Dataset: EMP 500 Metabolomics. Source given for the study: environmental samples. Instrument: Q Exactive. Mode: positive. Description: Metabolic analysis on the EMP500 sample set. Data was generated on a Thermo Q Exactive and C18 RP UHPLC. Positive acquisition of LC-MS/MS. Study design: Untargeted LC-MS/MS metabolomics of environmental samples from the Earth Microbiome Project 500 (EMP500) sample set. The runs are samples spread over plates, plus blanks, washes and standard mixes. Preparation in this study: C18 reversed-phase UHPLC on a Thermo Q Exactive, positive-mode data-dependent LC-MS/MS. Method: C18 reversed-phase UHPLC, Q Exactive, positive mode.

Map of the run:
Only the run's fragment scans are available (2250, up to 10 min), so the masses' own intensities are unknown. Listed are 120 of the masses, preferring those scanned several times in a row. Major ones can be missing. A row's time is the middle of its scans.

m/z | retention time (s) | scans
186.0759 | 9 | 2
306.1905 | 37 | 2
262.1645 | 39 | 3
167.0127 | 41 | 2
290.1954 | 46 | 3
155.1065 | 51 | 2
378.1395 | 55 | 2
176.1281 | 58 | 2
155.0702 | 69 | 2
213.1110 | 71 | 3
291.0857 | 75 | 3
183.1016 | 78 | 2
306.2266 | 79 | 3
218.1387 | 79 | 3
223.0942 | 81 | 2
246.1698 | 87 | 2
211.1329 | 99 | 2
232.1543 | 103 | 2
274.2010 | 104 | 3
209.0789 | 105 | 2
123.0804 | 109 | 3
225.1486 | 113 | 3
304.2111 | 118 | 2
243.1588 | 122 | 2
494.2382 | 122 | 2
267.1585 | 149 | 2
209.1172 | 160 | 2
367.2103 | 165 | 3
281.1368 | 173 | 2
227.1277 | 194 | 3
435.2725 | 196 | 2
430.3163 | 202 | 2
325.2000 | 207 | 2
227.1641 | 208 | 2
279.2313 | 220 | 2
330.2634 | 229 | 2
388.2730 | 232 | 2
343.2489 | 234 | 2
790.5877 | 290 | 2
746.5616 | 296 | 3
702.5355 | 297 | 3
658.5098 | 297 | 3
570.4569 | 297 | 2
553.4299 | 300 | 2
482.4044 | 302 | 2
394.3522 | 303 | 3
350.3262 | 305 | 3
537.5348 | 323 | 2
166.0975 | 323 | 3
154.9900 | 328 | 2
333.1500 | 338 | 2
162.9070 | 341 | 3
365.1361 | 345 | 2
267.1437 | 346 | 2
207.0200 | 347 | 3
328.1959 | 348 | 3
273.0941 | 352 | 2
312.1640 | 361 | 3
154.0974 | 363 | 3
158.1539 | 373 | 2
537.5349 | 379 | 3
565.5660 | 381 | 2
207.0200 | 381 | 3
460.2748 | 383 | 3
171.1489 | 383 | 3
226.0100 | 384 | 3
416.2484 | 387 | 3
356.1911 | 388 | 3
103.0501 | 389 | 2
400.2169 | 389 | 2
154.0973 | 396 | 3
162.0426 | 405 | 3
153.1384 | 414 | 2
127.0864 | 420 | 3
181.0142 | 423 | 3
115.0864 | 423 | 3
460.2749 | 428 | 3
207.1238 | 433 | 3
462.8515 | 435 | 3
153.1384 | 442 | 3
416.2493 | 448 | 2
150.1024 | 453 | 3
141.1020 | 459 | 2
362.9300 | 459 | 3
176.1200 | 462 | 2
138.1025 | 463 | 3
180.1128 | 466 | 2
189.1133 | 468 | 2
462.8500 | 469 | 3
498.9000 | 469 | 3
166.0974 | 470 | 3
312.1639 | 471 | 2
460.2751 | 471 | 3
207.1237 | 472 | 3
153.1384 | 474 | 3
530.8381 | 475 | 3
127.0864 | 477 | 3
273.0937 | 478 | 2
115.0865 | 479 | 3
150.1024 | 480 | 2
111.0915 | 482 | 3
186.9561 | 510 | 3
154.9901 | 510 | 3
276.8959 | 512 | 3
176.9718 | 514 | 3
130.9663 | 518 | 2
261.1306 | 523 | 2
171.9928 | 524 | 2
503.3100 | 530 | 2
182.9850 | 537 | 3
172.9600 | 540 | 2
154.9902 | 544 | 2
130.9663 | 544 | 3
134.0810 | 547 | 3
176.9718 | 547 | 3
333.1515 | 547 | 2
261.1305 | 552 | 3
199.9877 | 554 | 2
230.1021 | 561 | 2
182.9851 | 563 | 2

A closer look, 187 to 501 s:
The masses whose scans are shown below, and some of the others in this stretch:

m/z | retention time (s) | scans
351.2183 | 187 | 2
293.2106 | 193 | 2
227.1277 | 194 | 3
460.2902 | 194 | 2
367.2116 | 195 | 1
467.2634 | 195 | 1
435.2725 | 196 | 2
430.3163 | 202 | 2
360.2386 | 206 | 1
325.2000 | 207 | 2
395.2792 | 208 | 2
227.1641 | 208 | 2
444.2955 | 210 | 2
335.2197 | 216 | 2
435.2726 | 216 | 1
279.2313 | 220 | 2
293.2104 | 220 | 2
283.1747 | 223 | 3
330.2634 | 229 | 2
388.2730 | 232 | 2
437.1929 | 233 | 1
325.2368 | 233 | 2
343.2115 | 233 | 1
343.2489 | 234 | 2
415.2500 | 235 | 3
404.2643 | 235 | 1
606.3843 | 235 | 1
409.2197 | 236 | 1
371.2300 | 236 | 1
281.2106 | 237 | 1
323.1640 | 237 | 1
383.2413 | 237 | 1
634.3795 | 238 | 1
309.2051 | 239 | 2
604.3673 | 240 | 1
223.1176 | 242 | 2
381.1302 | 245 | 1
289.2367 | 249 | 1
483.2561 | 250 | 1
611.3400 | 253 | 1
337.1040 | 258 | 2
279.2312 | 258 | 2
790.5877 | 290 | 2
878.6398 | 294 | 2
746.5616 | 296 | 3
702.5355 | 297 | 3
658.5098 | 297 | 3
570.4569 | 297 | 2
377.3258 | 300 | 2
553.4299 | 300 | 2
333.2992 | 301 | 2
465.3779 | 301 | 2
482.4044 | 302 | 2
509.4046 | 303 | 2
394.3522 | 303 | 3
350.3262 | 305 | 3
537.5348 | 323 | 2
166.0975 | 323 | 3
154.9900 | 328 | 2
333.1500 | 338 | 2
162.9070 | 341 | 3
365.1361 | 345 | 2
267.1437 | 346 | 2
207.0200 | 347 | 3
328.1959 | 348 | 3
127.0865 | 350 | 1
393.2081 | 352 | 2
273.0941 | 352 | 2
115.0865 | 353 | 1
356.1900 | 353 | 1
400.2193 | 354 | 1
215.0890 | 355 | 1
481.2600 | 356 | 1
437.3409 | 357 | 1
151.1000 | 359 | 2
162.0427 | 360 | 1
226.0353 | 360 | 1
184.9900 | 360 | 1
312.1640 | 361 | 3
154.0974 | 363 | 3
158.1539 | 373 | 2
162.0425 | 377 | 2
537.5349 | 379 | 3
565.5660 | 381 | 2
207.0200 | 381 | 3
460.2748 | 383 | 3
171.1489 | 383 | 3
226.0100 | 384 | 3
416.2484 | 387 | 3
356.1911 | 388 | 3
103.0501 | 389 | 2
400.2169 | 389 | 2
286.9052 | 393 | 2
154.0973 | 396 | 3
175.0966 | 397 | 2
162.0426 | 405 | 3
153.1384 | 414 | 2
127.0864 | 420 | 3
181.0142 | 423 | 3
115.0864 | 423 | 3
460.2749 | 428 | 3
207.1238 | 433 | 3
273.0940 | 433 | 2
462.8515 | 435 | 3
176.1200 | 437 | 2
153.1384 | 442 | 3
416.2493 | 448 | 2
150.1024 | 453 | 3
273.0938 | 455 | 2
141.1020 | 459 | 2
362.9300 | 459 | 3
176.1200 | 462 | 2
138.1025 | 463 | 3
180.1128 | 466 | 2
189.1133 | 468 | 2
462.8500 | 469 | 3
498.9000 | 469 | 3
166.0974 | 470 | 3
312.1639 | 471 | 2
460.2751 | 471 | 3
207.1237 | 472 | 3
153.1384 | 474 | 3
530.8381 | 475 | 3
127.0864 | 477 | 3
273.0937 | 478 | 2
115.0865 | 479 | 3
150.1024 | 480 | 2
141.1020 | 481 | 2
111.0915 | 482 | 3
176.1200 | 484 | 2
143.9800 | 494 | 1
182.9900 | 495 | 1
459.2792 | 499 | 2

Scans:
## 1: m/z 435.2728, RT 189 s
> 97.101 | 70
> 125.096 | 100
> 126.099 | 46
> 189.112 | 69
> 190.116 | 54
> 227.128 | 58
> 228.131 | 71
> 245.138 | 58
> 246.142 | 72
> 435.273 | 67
Composition C25H39O6+; not identified further. This scan alone may not settle the call.
Peak assignments: 97.101: C7H13+ | 125.096: C8H13O+ | 189.112: C9H17O4+ | 227.128: C12H19O4+ | 245.138: C12H21O5+ (loss of C13H18O) | 435.273: precursor

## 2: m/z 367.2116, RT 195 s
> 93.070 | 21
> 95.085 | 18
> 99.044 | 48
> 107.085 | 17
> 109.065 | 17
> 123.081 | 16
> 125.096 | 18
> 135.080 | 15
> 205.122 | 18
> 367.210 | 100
Composition C20H31O6+; not identified further. This scan alone may not settle the call.
Peak assignments: 93.070: C7H9+ | 95.085: C7H11+ | 99.044: C5H7O2+ | 107.085: C8H11+ | 109.065: C7H9O+ | 123.081: C8H11O+ | 125.096: C8H13O+ | 135.080: C9H11O+ | 205.122: C13H17O2+ (loss of C7H14O4) | 367.210: precursor

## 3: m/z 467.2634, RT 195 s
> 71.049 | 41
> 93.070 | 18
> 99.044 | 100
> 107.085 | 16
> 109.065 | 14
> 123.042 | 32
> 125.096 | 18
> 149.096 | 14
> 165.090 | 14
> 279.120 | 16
Ion formula probably C25H39O8+. This scan alone may not settle the call.
Peak assignments: 71.049: C4H7O+ | 93.070: C7H9+ | 99.044: C5H7O2+ | 107.085: C8H11+ | 109.065: C7H9O+ | 125.096: C8H13O+ | 149.096: C10H13O+

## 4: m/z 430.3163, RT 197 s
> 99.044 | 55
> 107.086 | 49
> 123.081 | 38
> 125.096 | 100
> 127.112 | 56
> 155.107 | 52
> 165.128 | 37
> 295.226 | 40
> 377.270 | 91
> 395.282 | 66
Ion C23H44NO6+, likely [M+NH4]+ of C23H40O6; structure open.
Peak assignments: 99.044: C5H7O2+ | 107.086: C8H11+ | 123.081: C8H11O+ | 125.096: C8H13O+ | 127.112: C8H15O+ | 155.107: C9H15O2+ | 165.128: C11H17O+ | 295.226: C18H31O3+ (loss of C5H13NO3) | 377.270: C23H37O4+ (loss of 2 H2O + NH3)

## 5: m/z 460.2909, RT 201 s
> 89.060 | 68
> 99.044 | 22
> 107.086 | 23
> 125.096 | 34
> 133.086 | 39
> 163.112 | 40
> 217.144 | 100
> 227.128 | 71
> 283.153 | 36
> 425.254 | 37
Ion C23H42NO8+, likely [M+NH4]+ of C23H38O8; structure open.
Peak assignments: 89.060: C4H9O2+ | 99.044: C5H7O2+ | 107.086: C8H11+ | 125.096: C8H13O+ | 133.086: C6H13O3+ | 163.112: C11H15O+ | 217.144: C11H21O4+ | 227.128: C12H19O4+ | 283.153: C15H23O5+ (loss of C8H19NO3) | 425.254: C23H37O7+ (loss of H2O + NH3)

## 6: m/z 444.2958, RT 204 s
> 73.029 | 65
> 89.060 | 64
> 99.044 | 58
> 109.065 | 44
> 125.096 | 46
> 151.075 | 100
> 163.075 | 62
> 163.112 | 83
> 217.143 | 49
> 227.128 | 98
Ion C23H42NO7+, likely [M+NH4]+ of C23H38O7; structure open.
Peak assignments: 73.029: C3H5O2+ | 89.060: C4H9O2+ | 99.044: C5H7O2+ | 109.065: C7H9O+ | 125.096: C8H13O+ | 151.075: C9H11O2+ | 163.075: C10H11O2+ | 163.112: C11H15O+ | 217.143: C11H21O4+ | 227.128: C12H19O4+

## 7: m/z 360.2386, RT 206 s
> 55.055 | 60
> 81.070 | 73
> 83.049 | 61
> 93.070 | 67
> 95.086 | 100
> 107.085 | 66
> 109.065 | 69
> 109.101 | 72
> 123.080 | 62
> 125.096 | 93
Ion C18H34NO6+, likely [M+NH4]+ of C18H30O6; structure open.
Peak assignments: 55.055: C4H7+ | 81.070: C6H9+ | 83.049: C5H7O+ | 93.070: C7H9+ | 95.086: C7H11+ | 107.085: C8H11+ | 109.065: C7H9O+ | 109.101: C8H13+ | 123.080: C8H11O+ | 125.096: C8H13O+

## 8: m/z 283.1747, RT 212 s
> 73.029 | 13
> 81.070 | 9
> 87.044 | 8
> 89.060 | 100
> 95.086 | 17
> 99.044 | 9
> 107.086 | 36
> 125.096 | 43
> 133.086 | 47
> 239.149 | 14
[M+H]+ of C12H26O7, probably Hexaethylene glycol, OCCOCCOCCOCCOCCOCCO.
Peak assignments: 73.029: C3H5O2+ | 81.070: C6H9+ | 87.044: C4H7O2+ | 89.060: C4H9O2+ (piece *CCOCCO) | 95.086: C7H11+ | 99.044: C5H7O2+ | 107.086: C8H11+ | 125.096: C8H13O+ | 133.086: C6H13O3+ (piece *CCOCCOCCO) | 239.149: C10H23O6+ (loss of C2H4O)
Chance of each structure for C12H26O7 [M+H]+: Hexaethylene glycol, OCCOCCOCCOCCOCCOCCO 0.78 | none of these 0.22

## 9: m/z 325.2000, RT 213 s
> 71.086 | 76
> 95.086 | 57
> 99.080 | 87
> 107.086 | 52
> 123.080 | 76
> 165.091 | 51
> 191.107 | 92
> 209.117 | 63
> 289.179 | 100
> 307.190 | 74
A weak lead: FA 18:4;O3, C18H28O5, [M+H]+.
Peak assignments: 71.086: C5H11+ | 95.086: C7H11+ | 99.080: C6H11O+ | 107.086: C8H11+ | 123.080: C8H11O+ | 165.091: C10H13O2+ (loss of C8H16O3) | 191.107: C12H15O2+ (loss of C6H14O3) | 209.117: C12H17O3+ (loss of C6H12O2) | 289.179: C18H25O3+ (loss of 2 H2O) | 307.190: C18H27O4+ (loss of H2O)

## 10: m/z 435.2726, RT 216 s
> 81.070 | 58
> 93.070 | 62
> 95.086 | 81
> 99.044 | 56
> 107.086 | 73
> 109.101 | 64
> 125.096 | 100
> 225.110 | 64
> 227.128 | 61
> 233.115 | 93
Low-mass fragments fit 125.096 C8H13O+, 109.101 C8H13+, 107.086 C8H11+, 99.044 C5H7O2+, 95.086 C7H11+, 93.070 C7H9+, 81.070 C6H9+. Ranked ion formulas (unconfirmed): C23H40NaO6+ 0.20.

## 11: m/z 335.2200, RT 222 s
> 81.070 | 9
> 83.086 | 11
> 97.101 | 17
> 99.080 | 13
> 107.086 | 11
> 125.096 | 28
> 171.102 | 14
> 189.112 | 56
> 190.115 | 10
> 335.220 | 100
Ion formula probably C20H31O4+. This scan alone may not settle the call.
Peak assignments: 81.070: C6H9+ | 83.086: C6H11+ | 97.101: C7H13+ | 99.080: C6H11O+ | 107.086: C8H11+ | 125.096: C8H13O+ | 171.102: C9H15O3+ (loss of C11H16O) | 189.112: C9H17O4+ (loss of C11H14) | 335.220: precursor
Chance of each structure: C=C1CCC2(O)C(=C)COC2C=C(C)CCC(O)C2(C)CCC1O2 as [M+H]+ 0.07 | prostaglandin J2, CCCCCC(O)C=CC1=C(C=CCCCCC(=O)O)CCC1=O as [M+H]+ 0.04 | Prostaglandin E2, CCCCCC(O)C=CC1C(O)CC(=O)C1CC=CCCCC(=O)O as [M+H-H2O]+ 0.03 | none of these 0.86

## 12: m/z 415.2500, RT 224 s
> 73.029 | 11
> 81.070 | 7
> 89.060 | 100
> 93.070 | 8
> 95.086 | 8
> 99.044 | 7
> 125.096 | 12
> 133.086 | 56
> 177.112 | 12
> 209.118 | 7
Ion formula probably C25H35O5+. This scan alone may not settle the call.
Peak assignments: 73.029: C3H5O2+ | 81.070: C6H9+ | 93.070: C7H9+ | 95.086: C7H11+ | 99.044: C5H7O2+ | 125.096: C8H13O+ | 209.118: C12H17O3+

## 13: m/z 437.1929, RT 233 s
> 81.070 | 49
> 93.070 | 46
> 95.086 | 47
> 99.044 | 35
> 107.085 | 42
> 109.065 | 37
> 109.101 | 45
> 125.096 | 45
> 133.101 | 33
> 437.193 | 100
Ion C21H34KO7+, likely [M+K]+ of C21H34O7; structure open.
Peak assignments: 81.070: C6H9+ | 93.070: C7H9+ | 95.086: C7H11+ | 99.044: C5H7O2+ | 107.085: C8H11+ | 109.065: C7H9O+ | 109.101: C8H13+ | 125.096: C8H13O+ | 133.101: C10H13+ | 437.193: precursor

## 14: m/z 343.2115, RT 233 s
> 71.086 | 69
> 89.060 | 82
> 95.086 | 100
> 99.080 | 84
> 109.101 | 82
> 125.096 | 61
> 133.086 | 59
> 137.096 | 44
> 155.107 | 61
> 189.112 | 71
Composition C18H31O6+; not identified further.
Peak assignments: 71.086: C5H11+ | 89.060: C4H9O2+ | 95.086: C7H11+ | 99.080: C6H11O+ | 109.101: C8H13+ | 125.096: C8H13O+ | 133.086: C6H13O3+ | 137.096: C9H13O+ | 155.107: C9H15O2+ (loss of C9H16O4) | 189.112: C9H17O4+ (loss of C9H14O2)

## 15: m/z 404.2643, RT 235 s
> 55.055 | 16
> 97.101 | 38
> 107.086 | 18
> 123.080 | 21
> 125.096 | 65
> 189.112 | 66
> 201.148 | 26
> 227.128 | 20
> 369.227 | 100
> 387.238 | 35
Ion C20H38NO7+, likely [M+NH4]+ of C20H34O7; structure open.
Peak assignments: 55.055: C4H7+ | 97.101: C7H13+ | 107.086: C8H11+ | 123.080: C8H11O+ | 125.096: C8H13O+ | 189.112: C9H17O4+ | 201.148: C11H21O3+ | 227.128: C12H19O4+ (loss of C8H19NO3) | 369.227: C20H33O6+ (loss of H2O + NH3) | 387.238: C20H35O7+ (loss of NH3)

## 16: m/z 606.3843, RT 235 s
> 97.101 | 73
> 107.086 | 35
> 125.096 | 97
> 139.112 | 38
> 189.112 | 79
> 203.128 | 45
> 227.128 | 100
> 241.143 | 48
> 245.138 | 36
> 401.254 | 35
Ion formula probably C30H56NO11+.
Peak assignments: 97.101: C7H13+ | 107.086: C8H11+ | 125.096: C8H13O+ | 139.112: C9H15O+ | 189.112: C9H17O4+ | 203.128: C10H19O4+ | 227.128: C12H19O4+ | 241.143: C13H21O4+ | 245.138: C12H21O5+ | 401.254: C21H37O7+

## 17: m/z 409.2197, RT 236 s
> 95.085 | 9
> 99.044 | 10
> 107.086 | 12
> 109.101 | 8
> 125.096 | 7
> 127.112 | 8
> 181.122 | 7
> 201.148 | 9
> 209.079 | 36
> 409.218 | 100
Comes out with scan 15, and together they fit one molecule, C20H34O7, as [M+NH4]+ there and [M+Na]+ here. The ion is then C20H34NaO7+.
Peak assignments: 95.085: C7H11+ | 99.044: C5H7O2+ | 107.086: C8H11+ | 109.101: C8H13+ | 125.096: C8H13O+ | 127.112: C8H15O+ | 181.122: C11H17O2+ | 201.148: C11H21O3+ | 209.079: C9H14NaO4+ | 409.218: precursor

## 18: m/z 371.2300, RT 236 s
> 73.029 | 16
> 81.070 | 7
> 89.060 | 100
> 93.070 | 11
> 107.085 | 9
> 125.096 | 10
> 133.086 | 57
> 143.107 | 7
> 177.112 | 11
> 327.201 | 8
Low-mass fragments fit 143.107 C8H15O2+, 133.086 C6H13O3+, 125.096 C8H13O+, 107.085 C8H11+, 93.070 C7H9+, 89.060 C4H9O2+, 81.070 C6H9+, 73.029 C3H5O2+.

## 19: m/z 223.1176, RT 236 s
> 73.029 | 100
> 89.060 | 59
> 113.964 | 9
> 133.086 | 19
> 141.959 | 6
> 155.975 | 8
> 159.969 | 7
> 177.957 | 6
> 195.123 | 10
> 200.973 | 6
Tentatively 2-[2-[2-(2-hydroxyethoxy)ethoxy]ethoxy]ethyl formate, O=COCCOCCOCCOCCO (C9H18O6, [M+H]+). Class: Carboxylic acids and derivatives.
Peak assignments: 73.029: C3H5O2+ (loss of C6H14O4) | 89.060: C4H9O2+ (loss of C5H10O4) | 133.086: C6H13O3+ (loss of C3H6O3) | 195.123: C8H19O5+ (loss of CO)
Chance of each structure for C9H18O6 [M+H]+: 2-[2-[2-(2-hydroxyethoxy)ethoxy]ethoxy]ethyl formate, O=COCCOCCOCCOCCO 0.54 | none of these 0.46

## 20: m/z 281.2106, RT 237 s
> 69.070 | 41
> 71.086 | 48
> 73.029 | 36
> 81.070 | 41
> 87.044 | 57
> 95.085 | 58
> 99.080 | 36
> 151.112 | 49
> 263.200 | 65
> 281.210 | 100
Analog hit: FA 18:3;O2 | [M+H-H2O]+ | delta -12.0000 | -C. That gives C17H29O3+. Treat the relationship as a lead only.
Peak assignments: 69.070: C5H9+ | 71.086: C5H11+ | 81.070: C6H9+ | 95.085: C7H11+ (loss of C10H18O3) | 99.080: C6H11O+ (loss of C11H18O2) | 151.112: C10H15O+ (loss of C7H14O2) | 263.200: C17H27O2+ (loss of H2O) | 281.210: precursor

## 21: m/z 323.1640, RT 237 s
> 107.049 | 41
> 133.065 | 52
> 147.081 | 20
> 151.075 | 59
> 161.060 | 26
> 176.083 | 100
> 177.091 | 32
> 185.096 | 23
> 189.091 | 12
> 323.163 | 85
Formula only (level 4): ion C21H23O3+; adduct uncertain.
Peak assignments: 107.049: C7H7O+ | 133.065: C9H9O+ (loss of C12H14O2) | 147.081: C10H11O+ (loss of C11H12O2) | 151.075: C9H11O2+ (loss of C12H12O) | 161.060: C10H9O2+ (loss of C11H14O) | 176.083: C11H12O2+• | 177.091: C11H13O2+ (loss of C10H10O) | 185.096: C13H13O+ (loss of C8H10O2) | 189.091: C12H13O2+ (loss of C9H10O) | 323.163: precursor

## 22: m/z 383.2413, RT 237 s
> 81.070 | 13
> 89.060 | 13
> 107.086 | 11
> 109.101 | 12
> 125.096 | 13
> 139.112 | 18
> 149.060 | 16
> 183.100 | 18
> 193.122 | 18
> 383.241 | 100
Ion formula probably C21H35O6+. This scan alone may not settle the call.
Peak assignments: 81.070: C6H9+ | 107.086: C8H11+ | 109.101: C8H13+ | 125.096: C8H13O+ | 139.112: C9H15O+ | 149.060: C9H9O2+ | 193.122: C12H17O2+ (loss of C9H18O4) | 383.241: precursor

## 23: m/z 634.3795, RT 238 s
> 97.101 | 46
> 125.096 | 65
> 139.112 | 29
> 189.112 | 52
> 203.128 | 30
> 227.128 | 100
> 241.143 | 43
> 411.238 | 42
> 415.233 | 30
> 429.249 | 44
Ion formula probably C31H56NO12+.
Peak assignments: 97.101: C7H13+ | 125.096: C8H13O+ | 139.112: C9H15O+ | 189.112: C9H17O4+ | 203.128: C10H19O4+ | 227.128: C12H19O4+ | 241.143: C13H21O4+ | 411.238: C22H35O7+ | 415.233: C21H35O8+ | 429.249: C22H37O8+

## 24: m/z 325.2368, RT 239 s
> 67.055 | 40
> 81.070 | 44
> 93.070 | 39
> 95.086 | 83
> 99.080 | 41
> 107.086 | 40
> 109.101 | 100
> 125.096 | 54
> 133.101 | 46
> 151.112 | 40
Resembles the [M+H]+ spectrum of FA 18:3;O (m/z 295.2268); the precursor differs by +CH2O. Ion C19H33O4+, neutral C19H32O4. The scaffold is a hypothesis.
Peak assignments: 67.055: C5H7+ | 81.070: C6H9+ | 93.070: C7H9+ | 95.086: C7H11+ | 99.080: C6H11O+ | 107.086: C8H11+ | 109.101: C8H13+ | 125.096: C8H13O+ | 133.101: C10H13+ (loss of C9H20O4) | 151.112: C10H15O+ (loss of C9H18O3)

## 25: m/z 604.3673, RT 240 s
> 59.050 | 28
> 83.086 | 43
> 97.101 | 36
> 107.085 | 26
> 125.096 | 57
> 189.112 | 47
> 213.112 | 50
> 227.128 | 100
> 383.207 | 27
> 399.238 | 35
Ion C30H54NO11+, likely [M+NH4]+ of C30H50O11; structure open. Class: Glycerolipids.
Peak assignments: 59.050: C3H7O+ | 83.086: C6H11+ | 97.101: C7H13+ | 107.085: C8H11+ | 125.096: C8H13O+ | 189.112: C9H17O4+ | 213.112: C11H17O4+ | 227.128: C12H19O4+ | 383.207: C20H31O7+ | 399.238: C21H35O7+

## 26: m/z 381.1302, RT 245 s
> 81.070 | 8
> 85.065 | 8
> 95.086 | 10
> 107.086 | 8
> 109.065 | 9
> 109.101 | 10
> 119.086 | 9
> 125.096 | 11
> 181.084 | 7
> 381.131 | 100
Ion C20H22NaO6+, likely [M+Na]+ of C20H22O6; structure open.
Peak assignments: 81.070: C6H9+ | 85.065: C5H9O+ | 95.086: C7H11+ | 107.086: C8H11+ | 109.065: C7H9O+ | 109.101: C8H13+ | 119.086: C9H11+ | 125.096: C8H13O+ | 181.084: C8H14NaO3+ | 381.131: precursor
Chance of each structure for C20H22O6 [M+Na]+: pinoresinol, COc1cc(C2OCC3C(c4ccc(O)c(OC)c4)OCC23)ccc1O 0.27 | none of these 0.73

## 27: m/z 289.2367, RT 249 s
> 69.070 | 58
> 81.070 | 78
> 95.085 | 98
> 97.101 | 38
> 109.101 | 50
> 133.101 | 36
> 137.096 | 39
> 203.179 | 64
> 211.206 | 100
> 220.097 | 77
Ion C16H33O4+, likely [M+H]+ of C16H32O4; structure open.
Peak assignments: 69.070: C5H9+ | 81.070: C6H9+ | 95.085: C7H11+ | 97.101: C7H13+ (loss of C9H20O4) | 109.101: C8H13+ | 133.101: C10H13+ | 137.096: C9H13O+ | 203.179: C15H23+ | 211.206: C14H27O+ (loss of C2H6O3)

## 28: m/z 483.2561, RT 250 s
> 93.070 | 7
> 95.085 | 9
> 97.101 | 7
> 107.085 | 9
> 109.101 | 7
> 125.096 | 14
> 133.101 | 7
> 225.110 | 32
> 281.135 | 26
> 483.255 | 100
Ion C23H40NaO9+, likely [M+Na]+ of C23H40O9; structure open.
Peak assignments: 93.070: C7H9+ | 95.085: C7H11+ | 97.101: C7H13+ | 107.085: C8H11+ | 109.101: C8H13+ | 125.096: C8H13O+ | 133.101: C10H13+ | 225.110: C10H18NaO4+ | 281.135: C13H22NaO5+ | 483.255: precursor

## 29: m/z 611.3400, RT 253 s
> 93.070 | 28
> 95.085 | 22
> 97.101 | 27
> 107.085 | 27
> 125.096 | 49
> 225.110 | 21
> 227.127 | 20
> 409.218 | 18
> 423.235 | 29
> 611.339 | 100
Ion C30H52NaO11+, likely [M+Na]+ of C30H52O11; structure open. This ion alone may not settle the call.
Peak assignments: 93.070: C7H9+ | 95.085: C7H11+ | 97.101: C7H13+ | 107.085: C8H11+ | 125.096: C8H13O+ | 225.110: C10H18NaO4+ | 227.127: C12H19O4+ | 409.218: C20H34NaO7+ | 423.235: C21H36NaO7+ (loss of C9H16O4) | 611.339: precursor

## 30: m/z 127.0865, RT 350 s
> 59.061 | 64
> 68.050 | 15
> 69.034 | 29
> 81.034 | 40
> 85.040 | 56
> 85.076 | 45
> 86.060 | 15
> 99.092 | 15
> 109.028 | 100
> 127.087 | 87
Ion C6H11N2O+, likely [M+H]+ of C6H10N2O; structure open.
Peak assignments: 59.061: C2H7N2+ (loss of C4H4O) | 68.050: C4H6N+ (loss of C2H5NO) | 69.034: C4H5O+ (loss of C2H6N2) | 81.034: C5H5O+ (loss of CH6N2) | 85.040: C3H5N2O+ (loss of C3H6) | 85.076: C4H9N2+ (loss of C2H2O) | 86.060: C4H8NO+ (loss of C2H3N) | 99.092: C5H11N2+ (loss of CO) | 127.087: precursor
Chance of each structure for C6H10N2O [M+H]+: 2,4-dimethyl-4,5-dihydro-1H-pyrimidin-6-one, CC1=NC(C)CC(=O)N1 0.51 | 2,5-dimethyl-4,5-dihydro-1H-pyrimidin-6-one, CC1=NCC(C)C(=O)N1 0.12 | 2-methyl-1,4,5,6-tetrahydro-1,3-diazepin-7-one, CC1=NCCCC(=O)N1 0.05 | none of these 0.32

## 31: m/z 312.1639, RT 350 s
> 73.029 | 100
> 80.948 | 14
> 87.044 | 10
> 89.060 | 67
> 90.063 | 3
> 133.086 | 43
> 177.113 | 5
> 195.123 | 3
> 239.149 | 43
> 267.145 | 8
Ion C12H26NO8+, likely [M+NH4]+ of C12H22O8; structure open. Class: Carboxylic acids and derivatives.
Peak assignments: 73.029: C3H5O2+ | 87.044: C4H7O2+ | 89.060: C4H9O2+ | 133.086: C6H13O3+ (loss of C6H13NO5) | 177.113: C8H17O4+ (loss of C4H9NO4) | 239.149: C10H23O6+ (loss of C2H3NO2) | 267.145: C11H23O7+ (loss of CH3NO)
Chance of each structure for C12H22O8 [M+NH4]+: O=COCCOCCOCCOCCOCCOC=O (in silico) 0.18 | none of these 0.82

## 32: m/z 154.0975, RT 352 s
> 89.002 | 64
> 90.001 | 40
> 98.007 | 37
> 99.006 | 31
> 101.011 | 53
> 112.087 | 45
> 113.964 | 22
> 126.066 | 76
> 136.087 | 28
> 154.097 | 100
Ion C7H12N3O+, likely [M+H]+ of C7H11N3O; structure open.

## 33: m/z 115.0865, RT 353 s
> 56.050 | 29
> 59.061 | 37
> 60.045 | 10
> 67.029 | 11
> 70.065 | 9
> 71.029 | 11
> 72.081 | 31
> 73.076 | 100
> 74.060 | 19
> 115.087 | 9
Ion C5H11N2O+, likely [M+H]+ of C5H10N2O; structure open.
Peak assignments: 56.050: C3H6N+ (loss of C2H5NO) | 59.061: C2H7N2+ (loss of C3H4O) | 60.045: C2H6NO+ (loss of C3H5N) | 67.029: C3H3N2+ | 70.065: C4H8N+ (loss of CH3NO) | 72.081: C4H10N+ (loss of HNCO) | 73.076: C3H9N2+ (loss of C2H2O) | 74.060: C3H8NO+ (loss of C2H3N) | 115.087: precursor
Chance of each structure for C5H10N2O [M+H]+: N-(1-aminopropylidene)acetamide, CCC(N)=NC(C)=O 0.06 | N-ethanimidoyl-N-methylacetamide, CC(=N)N(C)C(C)=O 0.05 | none of these 0.89

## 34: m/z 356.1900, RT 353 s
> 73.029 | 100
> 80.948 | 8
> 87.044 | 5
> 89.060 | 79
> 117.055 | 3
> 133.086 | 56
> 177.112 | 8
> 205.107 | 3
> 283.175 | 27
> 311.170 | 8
Ion C14H30NO9+, likely [M+NH4]+ of C14H26O9; structure open.
Peak assignments: 73.029: C3H5O2+ | 87.044: C4H7O2+ | 89.060: C4H9O2+ | 133.086: C6H13O3+ | 177.112: C8H17O4+ (loss of C6H13NO5) | 283.175: C12H27O7+ (loss of C2H3NO2) | 311.170: C13H27O8+ (loss of CH3NO)
Chance of each structure for C14H26O9 [M+NH4]+: O=C(O)CCOCCOCCOCCOCCOCCC(=O)O 0.34 | O=COCCOCCOCCOCCOCCOCCOC=O (in silico) 0.06 | none of these 0.60

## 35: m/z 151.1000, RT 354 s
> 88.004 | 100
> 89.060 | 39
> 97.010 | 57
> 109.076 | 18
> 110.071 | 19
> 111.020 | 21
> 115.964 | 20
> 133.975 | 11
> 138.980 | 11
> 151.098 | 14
Not annotated.

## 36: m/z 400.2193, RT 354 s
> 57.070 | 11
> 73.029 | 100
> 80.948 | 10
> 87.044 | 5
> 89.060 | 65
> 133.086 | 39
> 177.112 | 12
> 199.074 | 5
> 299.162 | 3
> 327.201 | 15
Ion formula probably C16H34NO10+.
Peak assignments: 57.070: C4H9+ | 73.029: C3H5O2+ | 87.044: C4H7O2+ | 89.060: C4H9O2+ | 133.086: C6H13O3+ | 177.112: C8H17O4+ | 327.201: C14H31O8+ (loss of C2H3NO2)
Chance of each structure for C16H30O10 [M+NH4]+: O=C(O)CCOCCOCCOCCOCCOCCOCCC(=O)O 0.38 | O=COCCOCCOCCOCCOCCOCCOCCOC=O (in silico) 0.03 | none of these 0.59

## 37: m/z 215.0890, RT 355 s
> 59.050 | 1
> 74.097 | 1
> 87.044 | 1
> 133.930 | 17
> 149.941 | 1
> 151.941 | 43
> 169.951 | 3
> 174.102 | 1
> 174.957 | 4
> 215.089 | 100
Reads as inorganic or metal-containing ion.

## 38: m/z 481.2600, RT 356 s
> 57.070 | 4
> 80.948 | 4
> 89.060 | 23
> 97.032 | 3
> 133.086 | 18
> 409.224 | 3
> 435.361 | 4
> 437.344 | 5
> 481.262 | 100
Tentatively decaethylene glycol, OCCOCCOCCOCCOCCOCCOCCOCCOCCOCCO (C20H42O11, [M+Na]+). This ion alone may not settle the call.
Peak assignments: 57.070: C4H9+ | 89.060: C4H9O2+ | 133.086: C6H13O3+ | 481.262: precursor

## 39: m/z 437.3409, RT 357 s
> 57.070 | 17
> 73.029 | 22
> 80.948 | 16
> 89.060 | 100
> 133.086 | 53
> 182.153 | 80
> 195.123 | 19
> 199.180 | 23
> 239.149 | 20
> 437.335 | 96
Ion formula probably C30H45O2+. This scan alone may not settle the call.

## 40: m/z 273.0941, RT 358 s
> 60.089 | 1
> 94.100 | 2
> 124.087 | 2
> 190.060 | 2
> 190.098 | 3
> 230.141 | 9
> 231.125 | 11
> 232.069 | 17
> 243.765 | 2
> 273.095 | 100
Composition C10H18NaO7+; not identified further. This ion alone may not settle the call.

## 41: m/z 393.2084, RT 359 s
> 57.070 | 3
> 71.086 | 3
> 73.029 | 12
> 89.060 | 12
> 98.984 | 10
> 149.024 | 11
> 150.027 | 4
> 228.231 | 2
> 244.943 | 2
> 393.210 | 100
Tentatively Octaethylene glycol, OCCOCCOCCOCCOCCOCCOCCOCCO (C16H34O9, [M+Na]+). This ion alone may not settle the call.
Peak assignments: 57.070: C4H9+ | 71.086: C5H11+ | 73.029: C3H5O2+ | 89.060: C4H9O2+ | 149.024: C8H5O3+ | 393.210: precursor

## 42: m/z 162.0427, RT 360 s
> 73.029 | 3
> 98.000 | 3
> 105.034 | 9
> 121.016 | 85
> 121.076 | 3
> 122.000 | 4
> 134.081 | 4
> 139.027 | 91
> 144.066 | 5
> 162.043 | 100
Probably not a sample metabolite as such: calcium adduct ion, CaC2H10N4O2+.

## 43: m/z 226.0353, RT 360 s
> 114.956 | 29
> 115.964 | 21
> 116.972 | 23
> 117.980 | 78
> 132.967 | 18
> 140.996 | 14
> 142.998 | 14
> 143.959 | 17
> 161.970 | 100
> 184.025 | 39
Reads as inorganic or metal-containing ion.

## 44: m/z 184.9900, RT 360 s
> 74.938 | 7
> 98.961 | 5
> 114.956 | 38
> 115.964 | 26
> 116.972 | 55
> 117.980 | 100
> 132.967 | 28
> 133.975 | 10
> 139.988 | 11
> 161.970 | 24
Reads as inorganic or metal-containing ion.

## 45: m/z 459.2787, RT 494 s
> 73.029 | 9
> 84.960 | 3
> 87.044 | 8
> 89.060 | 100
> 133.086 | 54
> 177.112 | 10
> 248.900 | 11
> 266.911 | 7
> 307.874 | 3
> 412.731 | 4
Likely decaethylene glycol, OCCOCCOCCOCCOCCOCCOCCOCCOCCOCCO or a close isomer (C20H42O11, [M+H]+). Class: Organooxygen compounds.
Peak assignments: 73.029: C3H5O2+ | 87.044: C4H7O2+ | 89.060: C4H9O2+ | 133.086: C6H13O3+ | 177.112: C8H17O4+
Chance of each structure for C20H42O11 [M+H]+: decaethylene glycol, OCCOCCOCCOCCOCCOCCOCCOCCOCCOCCO 0.45 | none of these 0.55

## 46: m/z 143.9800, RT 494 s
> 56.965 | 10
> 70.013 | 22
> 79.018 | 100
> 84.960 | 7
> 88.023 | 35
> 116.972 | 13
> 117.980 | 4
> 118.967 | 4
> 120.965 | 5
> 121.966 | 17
Reads as inorganic or metal-containing ion. This scan alone may not settle the call.

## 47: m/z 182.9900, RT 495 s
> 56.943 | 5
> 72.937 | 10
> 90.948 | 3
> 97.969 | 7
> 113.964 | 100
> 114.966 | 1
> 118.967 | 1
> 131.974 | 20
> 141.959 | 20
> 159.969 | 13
Reads as inorganic or metal-containing ion.

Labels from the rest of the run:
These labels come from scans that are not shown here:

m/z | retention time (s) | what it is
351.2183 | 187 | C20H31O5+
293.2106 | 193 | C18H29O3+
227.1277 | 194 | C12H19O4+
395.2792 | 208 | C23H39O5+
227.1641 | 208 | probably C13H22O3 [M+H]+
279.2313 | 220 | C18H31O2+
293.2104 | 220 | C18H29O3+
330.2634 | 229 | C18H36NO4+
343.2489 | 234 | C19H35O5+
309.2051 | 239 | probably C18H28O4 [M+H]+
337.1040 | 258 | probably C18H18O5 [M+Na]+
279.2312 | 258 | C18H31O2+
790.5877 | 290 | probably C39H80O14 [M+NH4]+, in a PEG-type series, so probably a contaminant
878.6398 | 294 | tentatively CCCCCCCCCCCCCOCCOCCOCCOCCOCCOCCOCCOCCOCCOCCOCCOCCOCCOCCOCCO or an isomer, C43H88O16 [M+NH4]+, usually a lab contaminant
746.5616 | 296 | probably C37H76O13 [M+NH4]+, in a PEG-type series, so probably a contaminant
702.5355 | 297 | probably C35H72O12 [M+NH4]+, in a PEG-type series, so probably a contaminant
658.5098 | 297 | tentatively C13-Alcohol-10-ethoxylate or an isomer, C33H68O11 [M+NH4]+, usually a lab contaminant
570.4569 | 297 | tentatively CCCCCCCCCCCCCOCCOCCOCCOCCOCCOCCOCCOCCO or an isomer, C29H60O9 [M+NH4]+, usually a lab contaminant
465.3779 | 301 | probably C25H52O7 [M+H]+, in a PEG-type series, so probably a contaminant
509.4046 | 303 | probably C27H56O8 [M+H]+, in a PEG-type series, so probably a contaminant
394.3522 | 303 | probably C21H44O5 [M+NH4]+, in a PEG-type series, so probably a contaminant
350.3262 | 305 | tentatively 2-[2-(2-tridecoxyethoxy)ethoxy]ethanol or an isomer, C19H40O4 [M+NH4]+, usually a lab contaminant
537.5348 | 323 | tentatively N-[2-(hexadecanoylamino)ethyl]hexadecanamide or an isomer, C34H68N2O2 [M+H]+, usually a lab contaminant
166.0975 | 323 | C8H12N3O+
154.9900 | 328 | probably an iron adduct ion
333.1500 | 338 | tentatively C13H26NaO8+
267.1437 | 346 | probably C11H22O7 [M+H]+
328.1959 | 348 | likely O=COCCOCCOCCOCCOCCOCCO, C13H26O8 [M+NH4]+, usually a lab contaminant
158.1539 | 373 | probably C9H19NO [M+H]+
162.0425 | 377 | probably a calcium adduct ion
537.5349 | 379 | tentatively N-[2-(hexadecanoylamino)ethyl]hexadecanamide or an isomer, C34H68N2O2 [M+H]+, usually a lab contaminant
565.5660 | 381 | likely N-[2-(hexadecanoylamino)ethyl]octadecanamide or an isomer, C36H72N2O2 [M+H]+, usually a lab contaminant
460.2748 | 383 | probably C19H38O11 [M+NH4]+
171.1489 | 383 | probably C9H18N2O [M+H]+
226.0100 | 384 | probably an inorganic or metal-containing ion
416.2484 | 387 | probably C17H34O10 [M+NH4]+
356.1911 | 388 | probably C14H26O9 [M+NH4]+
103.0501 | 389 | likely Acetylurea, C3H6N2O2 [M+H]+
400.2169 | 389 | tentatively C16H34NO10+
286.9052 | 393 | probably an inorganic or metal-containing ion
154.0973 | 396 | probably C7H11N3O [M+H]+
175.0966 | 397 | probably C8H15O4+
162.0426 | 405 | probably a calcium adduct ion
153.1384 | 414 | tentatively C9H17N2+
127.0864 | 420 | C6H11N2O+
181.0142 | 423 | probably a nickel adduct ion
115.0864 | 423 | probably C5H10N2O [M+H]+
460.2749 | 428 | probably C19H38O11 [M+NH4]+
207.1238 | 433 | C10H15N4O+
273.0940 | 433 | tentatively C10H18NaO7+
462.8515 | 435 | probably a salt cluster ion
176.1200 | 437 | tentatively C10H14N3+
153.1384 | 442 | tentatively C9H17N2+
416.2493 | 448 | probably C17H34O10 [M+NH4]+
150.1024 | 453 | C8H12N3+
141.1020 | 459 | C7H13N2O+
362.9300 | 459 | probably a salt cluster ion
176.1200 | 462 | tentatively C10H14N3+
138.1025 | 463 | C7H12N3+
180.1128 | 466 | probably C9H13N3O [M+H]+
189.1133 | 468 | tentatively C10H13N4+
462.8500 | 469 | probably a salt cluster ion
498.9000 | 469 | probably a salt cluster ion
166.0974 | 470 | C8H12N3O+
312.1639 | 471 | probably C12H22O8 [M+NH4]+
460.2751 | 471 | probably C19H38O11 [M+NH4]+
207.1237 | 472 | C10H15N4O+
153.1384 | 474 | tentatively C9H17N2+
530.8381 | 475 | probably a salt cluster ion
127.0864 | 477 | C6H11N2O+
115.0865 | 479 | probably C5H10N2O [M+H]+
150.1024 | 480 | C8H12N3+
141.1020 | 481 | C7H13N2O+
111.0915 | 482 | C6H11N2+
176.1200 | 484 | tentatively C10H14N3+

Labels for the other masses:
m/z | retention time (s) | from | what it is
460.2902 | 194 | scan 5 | probably C23H38O8 [M+NH4]+
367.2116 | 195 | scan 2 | probably C20H31O6+
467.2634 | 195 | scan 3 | tentatively C25H39O8+
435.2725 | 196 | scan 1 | probably C25H39O6+
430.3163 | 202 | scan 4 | probably C23H40O6 [M+NH4]+
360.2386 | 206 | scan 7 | probably C18H30O6 [M+NH4]+
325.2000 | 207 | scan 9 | tentatively FA 18:4;O3, C18H28O5 [M+H]+
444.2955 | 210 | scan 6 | probably C23H38O7 [M+NH4]+
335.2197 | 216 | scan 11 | tentatively C20H31O4+
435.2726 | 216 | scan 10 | not assigned
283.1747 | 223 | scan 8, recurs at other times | likely Hexaethylene glycol, C12H26O7 [M+H]+, usually a lab contaminant (perhaps background, or a peak's tail)
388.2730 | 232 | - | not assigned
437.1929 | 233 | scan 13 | probably C21H34O7 [M+K]+
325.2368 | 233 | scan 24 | probably C19H32O4 [M+H]+
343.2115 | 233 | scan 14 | C18H31O6+
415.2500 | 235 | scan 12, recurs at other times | tentatively C25H35O5+ (perhaps background, or a peak's tail)
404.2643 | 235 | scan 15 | probably C20H34O7 [M+NH4]+
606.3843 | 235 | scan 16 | tentatively C30H56NO11+
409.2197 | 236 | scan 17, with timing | probably [M+Na]+ of the molecule that gives 404.2643 (C20H34O7)
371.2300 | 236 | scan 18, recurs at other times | not assigned (perhaps background, or a peak's tail)
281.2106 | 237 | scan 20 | C17H29O3+
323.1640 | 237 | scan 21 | C21H23O3+
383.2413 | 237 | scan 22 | tentatively C21H35O6+
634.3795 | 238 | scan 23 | tentatively C31H56NO12+
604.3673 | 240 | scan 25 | probably C30H50O11 [M+NH4]+
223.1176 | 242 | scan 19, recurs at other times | tentatively 2-[2-[2-(2-hydroxyethoxy)ethoxy]ethoxy]ethyl formate, C9H18O6 [M+H]+, usually a lab contaminant (perhaps background, or a peak's tail)
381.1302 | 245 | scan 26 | probably C20H22O6 [M+Na]+
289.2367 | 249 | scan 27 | probably C16H32O4 [M+H]+
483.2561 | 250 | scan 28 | probably C23H40O9 [M+Na]+
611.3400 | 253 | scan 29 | probably C30H52O11 [M+Na]+
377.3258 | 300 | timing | probably [M+H]+ of the molecule that gives 394.3522 (C21H44O5), in a PEG-type series, so probably a contaminant
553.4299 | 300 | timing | probably [M+H]+ of the molecule that gives 570.4569 (tentatively CCCCCCCCCCCCCOCCOCCOCCOCCOCCOCCOCCOCCO or an isomer), usually a lab contaminant
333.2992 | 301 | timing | probably [M+H]+ of the molecule that gives 350.3262 (tentatively 2-[2-(2-tridecoxyethoxy)ethoxy]ethanol or an isomer), usually a lab contaminant
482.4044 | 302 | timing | probably [M+NH4]+ of the molecule that gives 465.3779 (C25H52O7), in a PEG-type series, so probably a contaminant
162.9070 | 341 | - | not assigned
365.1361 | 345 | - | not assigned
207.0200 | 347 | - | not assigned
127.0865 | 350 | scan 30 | probably C6H10N2O [M+H]+
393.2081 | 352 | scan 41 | tentatively Octaethylene glycol, C16H34O9 [M+Na]+, usually a lab contaminant
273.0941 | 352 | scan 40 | probably C10H18NaO7+
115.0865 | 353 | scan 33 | probably C5H10N2O [M+H]+
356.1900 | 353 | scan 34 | probably C14H26O9 [M+NH4]+
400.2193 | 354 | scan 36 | tentatively C16H34NO10+
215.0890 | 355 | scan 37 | probably an inorganic or metal-containing ion
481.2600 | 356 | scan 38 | tentatively decaethylene glycol, C20H42O11 [M+Na]+, usually a lab contaminant
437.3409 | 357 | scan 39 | tentatively C30H45O2+
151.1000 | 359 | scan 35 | not assigned
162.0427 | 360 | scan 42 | probably a calcium adduct ion
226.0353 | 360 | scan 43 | probably an inorganic or metal-containing ion
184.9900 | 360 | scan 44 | probably an inorganic or metal-containing ion
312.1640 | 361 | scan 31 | probably C12H22O8 [M+NH4]+
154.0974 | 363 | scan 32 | probably C7H11N3O [M+H]+
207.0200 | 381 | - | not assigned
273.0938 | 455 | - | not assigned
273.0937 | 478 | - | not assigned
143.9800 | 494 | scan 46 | probably an inorganic or metal-containing ion
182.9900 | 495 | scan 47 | probably an inorganic or metal-containing ion
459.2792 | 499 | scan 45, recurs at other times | likely decaethylene glycol or an isomer, C20H42O11 [M+H]+, usually a lab contaminant (perhaps background, or a peak's tail)

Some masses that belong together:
- At 235 s, 2 masses probably come from one molecule, C20H34O7: 404.2643 [M+NH4]+ and 409.2197 [M+Na]+.
- At 297 s, 2 masses probably come from one molecule, tentatively CCCCCCCCCCCCCOCCOCCOCCOCCOCCOCCOCCOCCO or an isomer (C29H60O9), usually a lab contaminant: 570.4569 [M+NH4]+ and 553.4299 [M+H]+.
- At 301 s, 2 masses probably come from one molecule, C25H52O7, in a PEG-type series, so probably a contaminant: 465.3779 [M+H]+ and 482.4044 [M+NH4]+.
- At 303 s, 2 masses probably come from one molecule, C21H44O5, in a PEG-type series, so probably a contaminant: 394.3522 [M+NH4]+ and 377.3258 [M+H]+.
- At 305 s, 2 masses probably come from one molecule, tentatively 2-[2-(2-tridecoxyethoxy)ethoxy]ethanol or an isomer (C19H40O4), usually a lab contaminant: 350.3262 [M+NH4]+ and 333.2992 [M+H]+.